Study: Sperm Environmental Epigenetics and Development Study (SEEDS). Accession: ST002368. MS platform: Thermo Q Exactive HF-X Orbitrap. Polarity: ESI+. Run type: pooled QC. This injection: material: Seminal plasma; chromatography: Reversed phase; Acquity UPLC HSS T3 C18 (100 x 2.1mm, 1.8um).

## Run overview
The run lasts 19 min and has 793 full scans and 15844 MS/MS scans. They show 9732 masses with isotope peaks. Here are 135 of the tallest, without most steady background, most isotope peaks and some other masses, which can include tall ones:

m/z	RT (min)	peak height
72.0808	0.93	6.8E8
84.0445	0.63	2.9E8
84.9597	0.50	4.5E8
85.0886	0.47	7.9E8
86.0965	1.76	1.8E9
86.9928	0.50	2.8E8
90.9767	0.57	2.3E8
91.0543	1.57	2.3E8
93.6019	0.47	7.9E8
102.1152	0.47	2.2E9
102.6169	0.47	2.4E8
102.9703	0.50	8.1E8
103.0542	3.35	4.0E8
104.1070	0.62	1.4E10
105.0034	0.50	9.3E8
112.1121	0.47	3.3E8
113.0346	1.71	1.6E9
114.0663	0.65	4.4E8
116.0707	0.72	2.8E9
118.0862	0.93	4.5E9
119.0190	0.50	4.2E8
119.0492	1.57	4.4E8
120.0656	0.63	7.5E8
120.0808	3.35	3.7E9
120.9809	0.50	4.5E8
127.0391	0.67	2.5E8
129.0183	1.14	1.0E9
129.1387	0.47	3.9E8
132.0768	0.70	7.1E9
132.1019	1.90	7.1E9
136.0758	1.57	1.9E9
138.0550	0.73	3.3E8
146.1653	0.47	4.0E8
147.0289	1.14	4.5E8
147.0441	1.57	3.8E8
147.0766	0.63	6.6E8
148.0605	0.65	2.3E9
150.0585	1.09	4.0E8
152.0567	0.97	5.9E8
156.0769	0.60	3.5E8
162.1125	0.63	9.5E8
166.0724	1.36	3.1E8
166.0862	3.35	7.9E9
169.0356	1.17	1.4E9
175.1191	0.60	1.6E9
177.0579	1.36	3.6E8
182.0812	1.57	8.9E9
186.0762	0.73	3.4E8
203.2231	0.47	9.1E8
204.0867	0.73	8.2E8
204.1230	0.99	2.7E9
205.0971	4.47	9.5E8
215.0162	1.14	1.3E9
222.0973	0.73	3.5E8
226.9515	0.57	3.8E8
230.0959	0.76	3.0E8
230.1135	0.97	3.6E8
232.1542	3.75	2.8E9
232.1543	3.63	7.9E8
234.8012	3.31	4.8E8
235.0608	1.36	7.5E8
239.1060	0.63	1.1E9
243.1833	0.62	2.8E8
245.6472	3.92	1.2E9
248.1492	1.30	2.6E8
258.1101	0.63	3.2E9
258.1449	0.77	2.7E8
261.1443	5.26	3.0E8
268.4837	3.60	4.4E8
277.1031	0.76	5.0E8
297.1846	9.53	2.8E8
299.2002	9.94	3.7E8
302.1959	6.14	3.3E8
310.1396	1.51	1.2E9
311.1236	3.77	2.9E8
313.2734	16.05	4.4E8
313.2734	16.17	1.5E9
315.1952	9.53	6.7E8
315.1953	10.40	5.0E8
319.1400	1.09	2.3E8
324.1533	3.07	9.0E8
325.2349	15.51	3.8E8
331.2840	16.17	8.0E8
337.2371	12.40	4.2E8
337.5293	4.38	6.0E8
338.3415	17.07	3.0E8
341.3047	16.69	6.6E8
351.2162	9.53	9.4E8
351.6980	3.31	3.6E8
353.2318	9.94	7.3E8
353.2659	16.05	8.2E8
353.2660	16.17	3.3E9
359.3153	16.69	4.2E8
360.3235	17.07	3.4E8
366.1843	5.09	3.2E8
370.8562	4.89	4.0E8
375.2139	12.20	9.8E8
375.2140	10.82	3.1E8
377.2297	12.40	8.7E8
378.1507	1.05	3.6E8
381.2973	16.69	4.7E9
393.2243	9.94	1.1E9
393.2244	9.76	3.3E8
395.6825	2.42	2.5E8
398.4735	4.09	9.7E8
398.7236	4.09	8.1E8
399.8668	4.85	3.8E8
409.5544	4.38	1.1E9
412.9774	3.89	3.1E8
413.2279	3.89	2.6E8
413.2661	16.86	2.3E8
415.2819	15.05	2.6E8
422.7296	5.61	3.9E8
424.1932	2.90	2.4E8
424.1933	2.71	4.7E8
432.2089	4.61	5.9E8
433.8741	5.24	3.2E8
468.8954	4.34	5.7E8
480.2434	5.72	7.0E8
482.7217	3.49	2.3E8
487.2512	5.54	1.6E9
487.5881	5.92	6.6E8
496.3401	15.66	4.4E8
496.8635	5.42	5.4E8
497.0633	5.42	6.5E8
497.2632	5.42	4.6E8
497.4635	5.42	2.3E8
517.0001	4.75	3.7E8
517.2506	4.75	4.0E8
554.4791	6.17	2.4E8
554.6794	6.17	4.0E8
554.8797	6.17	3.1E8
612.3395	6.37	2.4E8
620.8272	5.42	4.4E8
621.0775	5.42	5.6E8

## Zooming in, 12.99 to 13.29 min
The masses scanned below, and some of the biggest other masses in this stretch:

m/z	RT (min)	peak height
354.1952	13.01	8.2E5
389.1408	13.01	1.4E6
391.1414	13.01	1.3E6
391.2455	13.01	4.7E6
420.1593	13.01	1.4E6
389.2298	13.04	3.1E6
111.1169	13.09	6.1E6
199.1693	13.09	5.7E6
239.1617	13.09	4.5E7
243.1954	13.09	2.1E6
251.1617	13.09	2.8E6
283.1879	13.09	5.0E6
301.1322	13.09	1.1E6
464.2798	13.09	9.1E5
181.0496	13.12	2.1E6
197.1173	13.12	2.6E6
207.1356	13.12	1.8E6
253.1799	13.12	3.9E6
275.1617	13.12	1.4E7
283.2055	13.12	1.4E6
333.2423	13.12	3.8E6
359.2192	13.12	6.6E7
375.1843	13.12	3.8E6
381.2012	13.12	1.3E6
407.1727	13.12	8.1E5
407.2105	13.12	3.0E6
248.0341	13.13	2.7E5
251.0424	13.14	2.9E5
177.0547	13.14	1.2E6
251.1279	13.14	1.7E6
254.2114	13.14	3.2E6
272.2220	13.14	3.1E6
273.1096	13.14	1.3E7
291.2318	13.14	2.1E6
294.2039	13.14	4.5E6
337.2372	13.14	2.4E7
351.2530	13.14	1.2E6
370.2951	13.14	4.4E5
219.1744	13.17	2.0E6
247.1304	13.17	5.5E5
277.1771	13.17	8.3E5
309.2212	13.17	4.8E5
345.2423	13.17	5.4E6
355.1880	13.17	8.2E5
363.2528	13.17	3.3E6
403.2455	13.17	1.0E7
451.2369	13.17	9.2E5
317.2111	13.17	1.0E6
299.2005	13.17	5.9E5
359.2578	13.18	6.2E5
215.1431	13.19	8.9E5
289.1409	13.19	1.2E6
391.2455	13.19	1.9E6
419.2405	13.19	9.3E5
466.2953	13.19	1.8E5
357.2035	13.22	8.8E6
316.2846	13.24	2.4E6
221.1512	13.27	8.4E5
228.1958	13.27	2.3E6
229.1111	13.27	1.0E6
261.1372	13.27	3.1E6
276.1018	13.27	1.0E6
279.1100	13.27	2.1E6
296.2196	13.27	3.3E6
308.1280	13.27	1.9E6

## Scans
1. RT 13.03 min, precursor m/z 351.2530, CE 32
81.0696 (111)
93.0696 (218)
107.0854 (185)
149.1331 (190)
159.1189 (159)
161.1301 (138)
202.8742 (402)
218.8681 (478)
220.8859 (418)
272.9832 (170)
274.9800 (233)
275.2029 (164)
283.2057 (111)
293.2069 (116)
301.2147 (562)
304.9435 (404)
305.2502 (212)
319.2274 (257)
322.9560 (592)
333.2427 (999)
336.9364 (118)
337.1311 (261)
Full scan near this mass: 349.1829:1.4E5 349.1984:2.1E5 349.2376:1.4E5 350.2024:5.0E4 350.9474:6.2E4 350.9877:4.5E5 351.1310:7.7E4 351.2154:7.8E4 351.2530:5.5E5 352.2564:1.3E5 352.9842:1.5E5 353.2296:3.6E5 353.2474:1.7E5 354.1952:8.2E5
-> Best ion formula, uncertain: C21H35O4+. A better scan would help confirm this. The spectrum may be mixed.

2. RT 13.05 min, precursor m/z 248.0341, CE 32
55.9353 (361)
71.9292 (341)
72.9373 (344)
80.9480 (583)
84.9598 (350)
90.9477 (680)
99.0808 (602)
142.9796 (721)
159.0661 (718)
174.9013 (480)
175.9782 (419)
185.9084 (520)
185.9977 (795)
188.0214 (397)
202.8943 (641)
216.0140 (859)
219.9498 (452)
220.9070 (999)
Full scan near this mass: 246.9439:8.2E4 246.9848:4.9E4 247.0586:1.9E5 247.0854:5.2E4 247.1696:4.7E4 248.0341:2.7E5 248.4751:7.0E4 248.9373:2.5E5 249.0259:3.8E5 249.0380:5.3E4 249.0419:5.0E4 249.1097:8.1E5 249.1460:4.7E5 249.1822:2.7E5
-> Likely inorganic or metal-containing ion. Confidence 0.80.

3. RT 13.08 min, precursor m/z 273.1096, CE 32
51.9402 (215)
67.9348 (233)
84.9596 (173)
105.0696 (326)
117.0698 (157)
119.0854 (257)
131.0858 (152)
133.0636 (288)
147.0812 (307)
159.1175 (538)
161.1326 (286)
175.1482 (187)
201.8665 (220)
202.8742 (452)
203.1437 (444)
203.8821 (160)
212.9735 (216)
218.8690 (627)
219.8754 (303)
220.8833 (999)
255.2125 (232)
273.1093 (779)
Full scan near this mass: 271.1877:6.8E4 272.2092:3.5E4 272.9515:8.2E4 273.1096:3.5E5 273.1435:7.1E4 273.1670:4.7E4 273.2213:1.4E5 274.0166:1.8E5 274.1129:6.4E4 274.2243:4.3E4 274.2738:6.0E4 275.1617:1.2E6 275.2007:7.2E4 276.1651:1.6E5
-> The ion is C14H18NaO4+. This ion alone may not settle the call.

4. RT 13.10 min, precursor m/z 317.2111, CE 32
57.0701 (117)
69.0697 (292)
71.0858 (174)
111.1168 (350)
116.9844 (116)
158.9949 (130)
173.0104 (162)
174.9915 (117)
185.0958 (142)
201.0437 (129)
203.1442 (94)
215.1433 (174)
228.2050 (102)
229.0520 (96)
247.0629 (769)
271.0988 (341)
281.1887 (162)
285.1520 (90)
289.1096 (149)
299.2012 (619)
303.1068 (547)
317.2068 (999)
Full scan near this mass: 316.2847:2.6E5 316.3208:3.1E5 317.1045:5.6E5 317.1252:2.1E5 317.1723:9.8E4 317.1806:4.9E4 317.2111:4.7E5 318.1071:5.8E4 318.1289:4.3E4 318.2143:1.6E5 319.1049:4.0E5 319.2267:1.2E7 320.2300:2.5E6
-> Neutral losses: H2O to 299.2012. Fragments with one fitting formula: 111.1168 C8H15+, 71.0858 C5H11+, 69.0697 C5H9+, 57.0701 C4H9+. No formula scored well. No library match. The spectrum may be mixed.

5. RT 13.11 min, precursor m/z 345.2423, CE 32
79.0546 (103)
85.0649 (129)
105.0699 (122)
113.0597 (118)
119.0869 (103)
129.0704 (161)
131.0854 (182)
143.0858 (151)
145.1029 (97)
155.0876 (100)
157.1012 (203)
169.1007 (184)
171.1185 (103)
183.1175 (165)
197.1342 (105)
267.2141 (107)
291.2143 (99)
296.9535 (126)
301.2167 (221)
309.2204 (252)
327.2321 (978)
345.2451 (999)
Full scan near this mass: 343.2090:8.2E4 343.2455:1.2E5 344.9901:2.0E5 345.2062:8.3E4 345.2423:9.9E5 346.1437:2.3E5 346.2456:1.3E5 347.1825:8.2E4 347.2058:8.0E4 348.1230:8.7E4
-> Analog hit: PGB1 | CCCCCC(O)C=CC1=C(CCCCCCC(=O)O)C(=O)CC1 | [M+H-H2O]+ | delta +26.0157 | +C2H2. Ion formula C22H33O3+. The formula is firmer than the structure.
Annotated peaks: 345.2451 = C22H33O3+ (precursor); 327.2321 = C22H31O2+; 309.2204 = C22H29O+; 301.2167 = C20H29O2+; 183.1175 = C14H15+; 169.1007 = C13H13+; 157.1012 = C12H13+; 143.0858 = C11H11+; 131.0854 = C10H11+; 129.0704 = C10H9+; 113.0597 = C6H9O2+; 105.0699 = C8H9+; 79.0546 = C6H7+

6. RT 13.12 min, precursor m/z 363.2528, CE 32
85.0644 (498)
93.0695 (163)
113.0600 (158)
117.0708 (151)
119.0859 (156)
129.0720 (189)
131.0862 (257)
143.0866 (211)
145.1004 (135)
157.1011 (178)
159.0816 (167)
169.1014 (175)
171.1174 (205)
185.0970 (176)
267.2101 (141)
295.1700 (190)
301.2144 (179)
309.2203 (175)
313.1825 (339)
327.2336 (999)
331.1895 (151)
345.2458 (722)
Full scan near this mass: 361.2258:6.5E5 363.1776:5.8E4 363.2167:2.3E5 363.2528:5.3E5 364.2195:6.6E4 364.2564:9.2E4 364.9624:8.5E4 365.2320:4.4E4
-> The ion is C22H35O4+.

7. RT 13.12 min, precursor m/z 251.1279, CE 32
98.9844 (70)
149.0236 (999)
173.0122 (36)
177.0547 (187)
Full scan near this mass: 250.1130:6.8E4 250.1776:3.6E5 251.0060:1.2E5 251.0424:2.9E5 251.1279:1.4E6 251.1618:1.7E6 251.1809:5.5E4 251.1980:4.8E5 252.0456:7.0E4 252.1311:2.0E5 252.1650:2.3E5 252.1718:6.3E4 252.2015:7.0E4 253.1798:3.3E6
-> C14H19O4+; most likely C14H18O4 as [M+H]+. No structure assigned. Confidence 0.98. Class: Benzene and substituted derivatives. The spectrum may be mixed.
Candidates for C14H18O4 [M+H]+, with the chance of each: 2-O-butyl 1-O-ethyl benzene-1,2-dicarboxylate, CCCCOC(=O)c1ccccc1C(=O)OCC, p=0.07; 1-O-ethyl 2-O-(2-methylpropyl) benzene-1,2-dicarboxylate, CCOC(=O)c1ccccc1C(=O)OCC(C)C, p=0.04; something else, p=0.89
Annotated peaks: 177.0547 = C10H9O3+; 149.0236 = C8H5O3+

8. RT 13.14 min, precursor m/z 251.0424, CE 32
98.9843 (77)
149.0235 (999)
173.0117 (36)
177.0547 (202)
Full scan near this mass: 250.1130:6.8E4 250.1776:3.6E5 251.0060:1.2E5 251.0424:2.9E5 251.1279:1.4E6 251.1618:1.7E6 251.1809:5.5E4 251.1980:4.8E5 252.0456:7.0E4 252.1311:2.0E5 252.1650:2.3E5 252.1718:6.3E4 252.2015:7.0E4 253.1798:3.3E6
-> No formula scored well. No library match. The spectrum may be mixed.

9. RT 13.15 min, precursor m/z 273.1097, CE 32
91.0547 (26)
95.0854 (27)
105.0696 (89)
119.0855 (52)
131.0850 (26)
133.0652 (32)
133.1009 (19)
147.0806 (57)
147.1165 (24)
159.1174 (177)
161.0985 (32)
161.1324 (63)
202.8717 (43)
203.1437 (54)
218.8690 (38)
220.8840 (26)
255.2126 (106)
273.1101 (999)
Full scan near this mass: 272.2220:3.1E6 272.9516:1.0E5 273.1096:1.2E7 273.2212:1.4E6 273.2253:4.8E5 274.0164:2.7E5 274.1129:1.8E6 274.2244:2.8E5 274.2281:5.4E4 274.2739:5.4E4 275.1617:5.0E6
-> Appears at about the same time as scan 7, and together they fit one molecule, C14H18O4, as [M+H]+ there and [M+Na]+ here. [M+Na]+ of C14H18O4; a weak lead is Dipropyl phthalate, CCCOC(=O)c1ccccc1C(=O)OCCC or something close to it. Confidence 0.68. Class: Benzene and substituted derivatives. This ion alone may not settle the call.
Annotated peaks: 273.1101 = C14H18NaO4+ (precursor); 161.1324 = C12H17+; 159.1174 = C12H15+; 147.1165 = C11H15+; 147.0806 = C10H11O+; 133.1009 = C10H13+; 133.0652 = C9H9O+; 131.0850 = C10H11+; 119.0855 = C9H11+; 105.0696 = C8H9+; 95.0854 = C7H11+; 91.0547 = C7H7+

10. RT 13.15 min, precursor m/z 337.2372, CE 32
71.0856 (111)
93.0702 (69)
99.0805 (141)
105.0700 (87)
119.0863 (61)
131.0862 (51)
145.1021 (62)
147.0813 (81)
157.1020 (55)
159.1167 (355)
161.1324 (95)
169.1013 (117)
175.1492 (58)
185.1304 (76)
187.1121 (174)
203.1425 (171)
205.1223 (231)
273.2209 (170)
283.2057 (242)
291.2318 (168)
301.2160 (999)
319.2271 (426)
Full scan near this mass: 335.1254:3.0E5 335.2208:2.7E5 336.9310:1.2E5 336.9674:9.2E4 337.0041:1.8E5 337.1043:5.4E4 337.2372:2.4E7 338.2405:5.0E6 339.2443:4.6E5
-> The ion is C20H33O4+. Confidence 1.00.
Annotated peaks: 319.2271 = C20H31O3+; 301.2160 = C20H29O2+; 291.2318 = C19H31O2+; 283.2057 = C20H27O+; 273.2209 = C19H29O+; 205.1223 = C13H17O2+; 203.1425 = C14H19O+; 175.1492 = C13H19+; 169.1013 = C13H13+; 161.1324 = C12H17+; 159.1167 = C12H15+; 157.1020 = C12H13+; 147.0813 = C10H11O+; 145.1021 = C11H13+; 131.0862 = C10H11+; 119.0863 = C9H11+; 105.0700 = C8H9+; 99.0805 = C6H11O+; 93.0702 = C7H9+; 71.0856 = C5H11+

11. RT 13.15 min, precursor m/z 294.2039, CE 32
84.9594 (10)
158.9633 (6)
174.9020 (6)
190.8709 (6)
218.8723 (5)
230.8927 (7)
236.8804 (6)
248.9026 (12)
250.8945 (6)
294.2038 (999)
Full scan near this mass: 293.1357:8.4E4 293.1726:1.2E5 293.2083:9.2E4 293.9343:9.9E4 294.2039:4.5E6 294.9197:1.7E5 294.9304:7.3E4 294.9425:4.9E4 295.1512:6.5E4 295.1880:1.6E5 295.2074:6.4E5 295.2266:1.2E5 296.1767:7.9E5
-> The ion is C15H29NNaO3+. This ion alone may not settle the call.

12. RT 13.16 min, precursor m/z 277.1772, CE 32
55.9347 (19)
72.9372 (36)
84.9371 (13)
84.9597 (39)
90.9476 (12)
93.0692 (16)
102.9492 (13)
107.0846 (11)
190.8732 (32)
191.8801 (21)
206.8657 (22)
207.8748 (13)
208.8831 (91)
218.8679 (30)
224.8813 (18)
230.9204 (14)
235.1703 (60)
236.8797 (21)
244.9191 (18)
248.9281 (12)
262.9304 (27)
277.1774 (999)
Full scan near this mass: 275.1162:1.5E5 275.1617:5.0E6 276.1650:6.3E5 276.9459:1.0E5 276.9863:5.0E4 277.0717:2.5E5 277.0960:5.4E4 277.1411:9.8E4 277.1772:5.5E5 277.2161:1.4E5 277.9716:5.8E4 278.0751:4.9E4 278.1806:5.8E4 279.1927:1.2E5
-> The ion is C15H26NaO3+. This ion alone may not settle the call. The spectrum may be mixed.

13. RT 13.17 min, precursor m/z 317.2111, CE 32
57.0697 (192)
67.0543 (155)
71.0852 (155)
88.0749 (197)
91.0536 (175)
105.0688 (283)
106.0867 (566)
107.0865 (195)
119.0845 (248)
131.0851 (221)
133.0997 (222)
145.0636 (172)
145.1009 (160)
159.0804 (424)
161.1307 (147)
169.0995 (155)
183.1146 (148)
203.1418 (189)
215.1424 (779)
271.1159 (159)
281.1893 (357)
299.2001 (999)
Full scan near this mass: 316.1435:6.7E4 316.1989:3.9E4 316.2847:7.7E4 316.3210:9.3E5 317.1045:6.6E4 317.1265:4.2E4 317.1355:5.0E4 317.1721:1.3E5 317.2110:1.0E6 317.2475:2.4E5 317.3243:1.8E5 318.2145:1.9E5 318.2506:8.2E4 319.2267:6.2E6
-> The ion is C20H29O3+. Confidence 1.00.
Candidates, with the chance of each: 15-deoxy-PGJ2, CCCCCC=CC=C1C(=O)C=CC1CC=CCCCC(=O)O as [M+H]+, p=0.27; delta-12-PGJ2 (LMFA03010020), CCCCCC(O)CC=C1C(=O)C=CC1CC=CCCCC(=O)O as [M+H-H2O]+, p=0.11; Prostaglandin E2, CCCCCC(O)C=CC1C(O)CC(=O)C1CC=CCCCC(=O)O as [M+H-2H2O]+, p=0.09; 15-deoxy-Delta(12,14)-prostaglandin A2, CCCCCC=CC=C1C=CC(=O)C1CC=CCCCC(=O)O as [M+H]+, p=0.07; something else, p=0.46
Annotated peaks: 299.2001 = C20H27O2+; 281.1893 = C20H25O+; 215.1424 = C15H19O+; 159.0804 = C11H11O+; 145.1009 = C11H13+; 131.0851 = C10H11+; 107.0865 = C8H11+; 91.0536 = C7H7+; 71.0852 = C5H11+; 67.0543 = C5H7+; 57.0697 = C4H9+

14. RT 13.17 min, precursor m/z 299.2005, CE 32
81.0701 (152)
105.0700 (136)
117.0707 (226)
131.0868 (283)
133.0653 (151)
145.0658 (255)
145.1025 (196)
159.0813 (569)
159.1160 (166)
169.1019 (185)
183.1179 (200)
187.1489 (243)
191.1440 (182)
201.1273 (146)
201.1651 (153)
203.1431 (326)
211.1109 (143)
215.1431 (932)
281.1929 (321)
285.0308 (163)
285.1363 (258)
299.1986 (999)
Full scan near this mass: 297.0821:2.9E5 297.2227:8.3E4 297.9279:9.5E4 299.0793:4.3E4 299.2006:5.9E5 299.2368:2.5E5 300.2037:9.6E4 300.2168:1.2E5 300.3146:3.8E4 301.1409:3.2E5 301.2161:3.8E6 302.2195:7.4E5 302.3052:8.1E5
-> Fragments with one fitting formula: 169.1019 C13H13+, 105.0700 C8H9+, 81.0701 C6H9+. No formula scored well. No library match.

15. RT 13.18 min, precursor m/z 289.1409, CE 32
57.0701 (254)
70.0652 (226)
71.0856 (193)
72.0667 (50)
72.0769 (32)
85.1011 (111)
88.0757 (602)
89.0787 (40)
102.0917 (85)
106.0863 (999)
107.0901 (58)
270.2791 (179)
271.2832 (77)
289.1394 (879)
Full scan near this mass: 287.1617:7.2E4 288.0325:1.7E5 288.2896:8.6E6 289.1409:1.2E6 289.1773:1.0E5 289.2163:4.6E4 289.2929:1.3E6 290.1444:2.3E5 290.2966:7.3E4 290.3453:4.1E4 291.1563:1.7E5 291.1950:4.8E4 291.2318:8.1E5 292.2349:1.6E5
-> Fragments with one fitting formula: 106.0863 C4H12NO2+, 102.0917 C5H12NO+, 88.0757 C4H10NO+, 85.1011 C6H13+, 71.0856 C5H11+, 70.0652 C4H8N+, 57.0701 C4H9+. No formula scored well. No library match. The spectrum may be mixed.

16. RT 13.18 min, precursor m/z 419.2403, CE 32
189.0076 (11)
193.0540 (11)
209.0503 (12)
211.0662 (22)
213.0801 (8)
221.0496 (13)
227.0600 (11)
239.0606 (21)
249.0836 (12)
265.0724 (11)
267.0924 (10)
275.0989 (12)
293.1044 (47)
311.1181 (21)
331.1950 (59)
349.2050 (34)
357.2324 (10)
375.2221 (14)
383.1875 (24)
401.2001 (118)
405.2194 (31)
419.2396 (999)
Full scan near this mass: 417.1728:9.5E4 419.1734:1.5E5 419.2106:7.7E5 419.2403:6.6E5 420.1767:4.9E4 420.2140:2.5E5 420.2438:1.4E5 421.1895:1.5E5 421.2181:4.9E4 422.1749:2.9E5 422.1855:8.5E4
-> Best ion formula, uncertain: C22H36NaO6+. This ion alone may not settle the call. The spectrum may be mixed.

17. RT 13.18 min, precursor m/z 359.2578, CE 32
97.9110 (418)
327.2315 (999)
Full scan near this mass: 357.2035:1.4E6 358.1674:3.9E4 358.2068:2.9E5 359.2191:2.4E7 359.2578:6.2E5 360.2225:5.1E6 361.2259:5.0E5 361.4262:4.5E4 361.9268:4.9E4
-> The ion is C23H35O3+. A better scan would help confirm this. Confidence 0.92. The spectrum may be mixed.
Candidates for C23H34O3 [M+H]+, with the chance of each: Dasyscyphin B, COCc1cc(O)c2c(c1O)C1(C)CCC3C(C)(C)CCCC3(C)C1C2, p=0.11; something else, p=0.89
Annotated peaks: 327.2315 = C22H31O2+

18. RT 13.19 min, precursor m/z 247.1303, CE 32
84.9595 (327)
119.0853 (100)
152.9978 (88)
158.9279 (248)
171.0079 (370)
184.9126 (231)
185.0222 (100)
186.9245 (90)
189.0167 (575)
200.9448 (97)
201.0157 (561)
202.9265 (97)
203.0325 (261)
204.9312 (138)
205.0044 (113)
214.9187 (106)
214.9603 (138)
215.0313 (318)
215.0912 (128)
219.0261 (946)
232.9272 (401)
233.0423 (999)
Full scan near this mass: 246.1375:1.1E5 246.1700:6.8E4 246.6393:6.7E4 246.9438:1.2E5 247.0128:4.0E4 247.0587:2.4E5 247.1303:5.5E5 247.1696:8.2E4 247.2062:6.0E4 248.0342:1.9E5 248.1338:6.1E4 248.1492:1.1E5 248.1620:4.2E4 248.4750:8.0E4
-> Fragments with one fitting formula: 119.0853 C9H11+. No formula scored well. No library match. The spectrum may be mixed.

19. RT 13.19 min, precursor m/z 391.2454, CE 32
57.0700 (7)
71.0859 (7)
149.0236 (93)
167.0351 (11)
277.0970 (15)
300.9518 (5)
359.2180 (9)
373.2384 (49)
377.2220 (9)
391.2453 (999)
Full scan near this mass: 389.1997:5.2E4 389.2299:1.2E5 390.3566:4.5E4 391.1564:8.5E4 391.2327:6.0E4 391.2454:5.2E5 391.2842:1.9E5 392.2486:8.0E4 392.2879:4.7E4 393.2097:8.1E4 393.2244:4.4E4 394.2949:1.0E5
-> C21H36NaO5+; most likely C21H36O5 as [M+Na]+. No structure assigned. Confidence 0.92. Class: Fatty Acyls. A better scan would help confirm this.
Candidates for C21H36O5 [M+Na]+, with the chance of each: CCCCC(O)CC=CC1C(O)CC(=O)C1CCCCCCC(=O)OC, p=0.10; Carboprost, CCCCCC(C)(O)C=CC1C(O)CC(O)C1CC=CCCCC(=O)O, p=0.08; CCCC(C)(O)CC=CC1C(O)CC(=O)C1CCCCCCC(=O)OC, p=0.04; CCCCC(C)(O)CC=CC1C(O)CC(=O)C1CCCCCC(=O)OC, p=0.03; CCCCCC(O)C=CC1C(O)CC(=O)C1CCCCCCC(=O)OC, p=0.03; something else, p=0.72
Annotated peaks: 391.2453 = C21H36NaO5+ (precursor); 149.0236 = C8H5O3+; 71.0859 = C5H11+; 57.0700 = C4H9+

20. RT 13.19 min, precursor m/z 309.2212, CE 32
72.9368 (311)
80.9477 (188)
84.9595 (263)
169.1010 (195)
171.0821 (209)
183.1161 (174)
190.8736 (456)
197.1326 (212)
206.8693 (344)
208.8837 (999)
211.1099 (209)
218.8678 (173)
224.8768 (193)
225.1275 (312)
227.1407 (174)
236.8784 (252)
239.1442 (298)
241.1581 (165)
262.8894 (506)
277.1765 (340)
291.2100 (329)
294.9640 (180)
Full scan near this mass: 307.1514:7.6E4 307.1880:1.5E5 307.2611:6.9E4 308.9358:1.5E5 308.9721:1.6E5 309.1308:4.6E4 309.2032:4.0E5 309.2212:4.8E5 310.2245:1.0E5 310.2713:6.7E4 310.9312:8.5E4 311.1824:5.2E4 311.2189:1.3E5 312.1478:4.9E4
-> Comes out with scan 5, which has this ion among its fragments, so it may be a piece formed before the scan. Without that clue: Neutral losses: H2O to 291.2100. Fragments with one fitting formula: 169.1010 C13H13+. No formula scored well. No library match. The spectrum may be mixed.

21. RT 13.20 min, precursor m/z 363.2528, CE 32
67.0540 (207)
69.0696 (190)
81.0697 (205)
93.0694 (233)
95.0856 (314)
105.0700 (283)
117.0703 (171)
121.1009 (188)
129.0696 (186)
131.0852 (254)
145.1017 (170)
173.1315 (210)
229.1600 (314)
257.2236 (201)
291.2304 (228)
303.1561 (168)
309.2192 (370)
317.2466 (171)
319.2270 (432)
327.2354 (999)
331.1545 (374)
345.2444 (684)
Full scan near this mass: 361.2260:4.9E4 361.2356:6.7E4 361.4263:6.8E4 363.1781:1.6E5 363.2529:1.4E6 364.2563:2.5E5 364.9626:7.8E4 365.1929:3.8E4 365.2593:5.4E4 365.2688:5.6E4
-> The ion is C22H35O4+. Confidence 1.00.
Annotated peaks: 319.2270 = C20H31O3+; 317.2466 = C21H33O2+; 145.1017 = C11H13+; 131.0852 = C10H11+; 129.0696 = C10H9+; 121.1009 = C9H13+; 117.0703 = C9H9+; 105.0700 = C8H9+; 95.0856 = C7H11+; 93.0694 = C7H9+; 81.0697 = C6H9+; 69.0696 = C5H9+; 67.0540 = C5H7+

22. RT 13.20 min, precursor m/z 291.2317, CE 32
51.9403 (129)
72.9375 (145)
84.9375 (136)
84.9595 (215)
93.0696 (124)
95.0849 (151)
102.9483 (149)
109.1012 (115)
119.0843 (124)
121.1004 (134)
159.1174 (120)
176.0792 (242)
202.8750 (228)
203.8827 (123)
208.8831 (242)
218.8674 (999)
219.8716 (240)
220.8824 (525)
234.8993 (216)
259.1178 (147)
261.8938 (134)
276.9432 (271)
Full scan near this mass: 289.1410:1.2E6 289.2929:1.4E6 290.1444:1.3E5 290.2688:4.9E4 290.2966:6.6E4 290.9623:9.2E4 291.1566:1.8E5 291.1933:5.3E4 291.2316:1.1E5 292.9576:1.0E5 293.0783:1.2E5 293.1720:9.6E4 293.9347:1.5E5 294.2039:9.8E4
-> The ion is C19H31O2+. A better scan would help confirm this. Much of the strong signal is not assigned to this ion. The spectrum may be mixed.

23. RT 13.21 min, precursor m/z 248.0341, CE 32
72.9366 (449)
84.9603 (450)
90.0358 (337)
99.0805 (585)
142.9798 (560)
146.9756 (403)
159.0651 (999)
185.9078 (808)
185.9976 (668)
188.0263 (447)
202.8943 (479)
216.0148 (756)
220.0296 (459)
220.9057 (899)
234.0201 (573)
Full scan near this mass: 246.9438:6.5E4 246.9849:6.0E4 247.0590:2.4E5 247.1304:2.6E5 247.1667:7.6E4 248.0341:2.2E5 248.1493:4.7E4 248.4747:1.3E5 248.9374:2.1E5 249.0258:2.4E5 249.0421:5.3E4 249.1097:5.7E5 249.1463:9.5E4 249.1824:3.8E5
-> Likely inorganic or metal-containing ion. Confidence 0.80. The spectrum may be mixed.

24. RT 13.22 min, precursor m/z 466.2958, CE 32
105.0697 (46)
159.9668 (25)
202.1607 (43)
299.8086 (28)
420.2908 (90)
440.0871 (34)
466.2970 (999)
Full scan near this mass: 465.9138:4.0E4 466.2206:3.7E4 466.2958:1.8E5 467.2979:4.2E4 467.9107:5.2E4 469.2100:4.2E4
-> C29H40NO4+; most likely C29H39NO4 as [M+H]+. No structure assigned. A better scan would help confirm this. Confidence 0.77.
Annotated peaks: 466.2970 = C29H40NO4+ (precursor); 420.2908 = C28H38NO2+; 105.0697 = C8H9+

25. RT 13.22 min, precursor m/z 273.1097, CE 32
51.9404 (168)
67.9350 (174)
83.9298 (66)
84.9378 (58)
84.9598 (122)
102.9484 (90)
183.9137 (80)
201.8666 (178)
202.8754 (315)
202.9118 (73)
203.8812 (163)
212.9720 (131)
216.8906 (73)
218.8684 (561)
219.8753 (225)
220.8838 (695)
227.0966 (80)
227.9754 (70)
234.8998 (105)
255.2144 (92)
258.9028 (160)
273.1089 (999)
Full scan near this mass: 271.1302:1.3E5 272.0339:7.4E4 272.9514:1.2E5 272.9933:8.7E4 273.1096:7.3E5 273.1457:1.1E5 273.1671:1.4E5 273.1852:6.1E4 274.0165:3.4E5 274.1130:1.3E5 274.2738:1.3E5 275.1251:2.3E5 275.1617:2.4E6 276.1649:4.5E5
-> Comes out with scan 7, and the two masses fit one molecule, C14H18O4, as [M+H]+ there and [M+Na]+ here. From this scan alone: Likely inorganic or metal-containing ion. Confidence 0.80.

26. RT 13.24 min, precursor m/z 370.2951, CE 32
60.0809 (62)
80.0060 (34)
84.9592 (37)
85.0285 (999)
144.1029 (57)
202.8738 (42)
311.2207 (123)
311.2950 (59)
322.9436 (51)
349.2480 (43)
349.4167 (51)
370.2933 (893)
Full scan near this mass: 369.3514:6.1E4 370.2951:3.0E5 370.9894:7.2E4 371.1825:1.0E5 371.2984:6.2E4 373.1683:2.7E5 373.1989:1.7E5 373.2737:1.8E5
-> Lipid: CAR 14:1 (C21H39NO4, [M+H]+).
Annotated peaks: 370.2933 = C21H40NO4+ (precursor); 311.2950 = C20H39O2+; 144.1029 = C7H14NO2+; 85.0285 = C4H5O2+; 60.0809 = C3H10N+

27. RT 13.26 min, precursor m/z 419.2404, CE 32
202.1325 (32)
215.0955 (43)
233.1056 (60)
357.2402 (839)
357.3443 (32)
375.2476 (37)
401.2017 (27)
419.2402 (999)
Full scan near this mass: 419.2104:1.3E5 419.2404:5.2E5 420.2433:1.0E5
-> C22H36NaO6+; most likely C22H36O6 as [M+Na]+. No structure assigned. Confidence 0.94. Class: Prenol lipids.
Annotated peaks: 419.2402 = C22H36NaO6+ (precursor); 357.2402 = C21H34NaO3+

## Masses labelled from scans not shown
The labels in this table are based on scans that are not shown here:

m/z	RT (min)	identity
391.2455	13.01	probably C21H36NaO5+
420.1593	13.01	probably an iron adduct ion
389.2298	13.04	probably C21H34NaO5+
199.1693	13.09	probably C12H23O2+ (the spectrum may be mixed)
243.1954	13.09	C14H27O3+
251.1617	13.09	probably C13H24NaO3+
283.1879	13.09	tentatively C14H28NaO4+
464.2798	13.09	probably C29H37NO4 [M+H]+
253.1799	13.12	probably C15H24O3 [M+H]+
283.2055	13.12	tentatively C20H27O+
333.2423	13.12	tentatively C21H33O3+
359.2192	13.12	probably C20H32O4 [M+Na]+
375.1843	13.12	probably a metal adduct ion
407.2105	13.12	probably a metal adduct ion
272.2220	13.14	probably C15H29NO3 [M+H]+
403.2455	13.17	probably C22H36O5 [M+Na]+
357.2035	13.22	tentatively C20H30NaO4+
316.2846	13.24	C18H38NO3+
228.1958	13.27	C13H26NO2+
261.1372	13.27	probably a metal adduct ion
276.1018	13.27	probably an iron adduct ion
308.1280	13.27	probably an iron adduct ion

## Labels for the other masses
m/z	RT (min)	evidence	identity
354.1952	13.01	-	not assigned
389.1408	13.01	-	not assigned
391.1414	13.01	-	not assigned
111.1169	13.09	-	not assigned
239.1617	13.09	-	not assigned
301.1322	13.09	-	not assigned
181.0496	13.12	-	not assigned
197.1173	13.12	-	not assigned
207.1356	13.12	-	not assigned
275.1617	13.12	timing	probably [M+Na]+ of the molecule that gives 253.1799 (C15H24O3)
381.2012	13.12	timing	probably [M+2Na-H]+ of the molecule that gives 359.2192 (C20H32O4)
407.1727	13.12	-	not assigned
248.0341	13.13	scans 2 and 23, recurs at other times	probably an inorganic or metal-containing ion (perhaps background, or a peak's tail)
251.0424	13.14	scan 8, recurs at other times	not assigned (perhaps background, or a peak's tail)
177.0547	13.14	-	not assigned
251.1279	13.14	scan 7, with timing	probably [M+H]+ of the molecule that gives 273.1096 (tentatively Dipropyl phthalate or an isomer), usually a lab contaminant
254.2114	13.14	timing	probably [M+H-H2O]+ of the molecule that gives 272.2220 (C15H29NO3)
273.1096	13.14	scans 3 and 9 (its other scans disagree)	tentatively Dipropyl phthalate or an isomer, C14H18O4 [M+Na]+, usually a lab contaminant
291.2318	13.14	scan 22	probably C19H31O2+ (the spectrum may be mixed)
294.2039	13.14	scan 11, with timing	probably [M+Na]+ of the molecule that gives 272.2220 (C15H29NO3)
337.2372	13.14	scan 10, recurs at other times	C20H33O4+ (perhaps background, or a peak's tail)
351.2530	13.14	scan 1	tentatively C21H35O4+ (the spectrum may be mixed)
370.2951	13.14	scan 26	CAR 14:1, C21H39NO4 [M+H]+
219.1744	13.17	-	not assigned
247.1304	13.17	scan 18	not assigned
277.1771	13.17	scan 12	probably C15H26NaO3+ (the spectrum may be mixed)
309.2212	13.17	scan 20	not assigned
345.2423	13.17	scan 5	C22H33O3+
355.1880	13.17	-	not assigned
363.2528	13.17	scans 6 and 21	probably C22H35O4+
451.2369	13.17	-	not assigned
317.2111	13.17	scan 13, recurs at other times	C20H29O3+ (perhaps background, or a peak's tail)
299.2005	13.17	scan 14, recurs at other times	not assigned (perhaps background, or a peak's tail)
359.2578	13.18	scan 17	probably C23H35O3+ (the spectrum may be mixed)
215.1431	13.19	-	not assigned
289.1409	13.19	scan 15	not assigned
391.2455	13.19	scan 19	probably C21H36O5 [M+Na]+
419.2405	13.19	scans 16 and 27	probably C22H36O6 [M+Na]+
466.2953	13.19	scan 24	probably C29H39NO4 [M+H]+
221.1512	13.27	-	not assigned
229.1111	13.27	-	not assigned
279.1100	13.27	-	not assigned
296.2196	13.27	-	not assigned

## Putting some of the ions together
- At 13.12 min, 2 masses probably come from one molecule, C20H32O4: 359.2192 [M+Na]+ and 381.2012 [M+2Na-H]+.
- At 13.12 min, 2 masses probably come from one molecule, C15H24O3: 253.1799 [M+H]+ and 275.1617 [M+Na]+.
- At 13.14 min, 2 masses probably come from one molecule, tentatively Dipropyl phthalate or an isomer (C14H18O4), usually a lab contaminant: 273.1096 [M+Na]+ and 251.1279 [M+H]+.
- At 13.14 min, 3 masses probably come from one molecule, C15H29NO3: 272.2220 [M+H]+, 294.2039 [M+Na]+ and 254.2114 [M+H-H2O]+.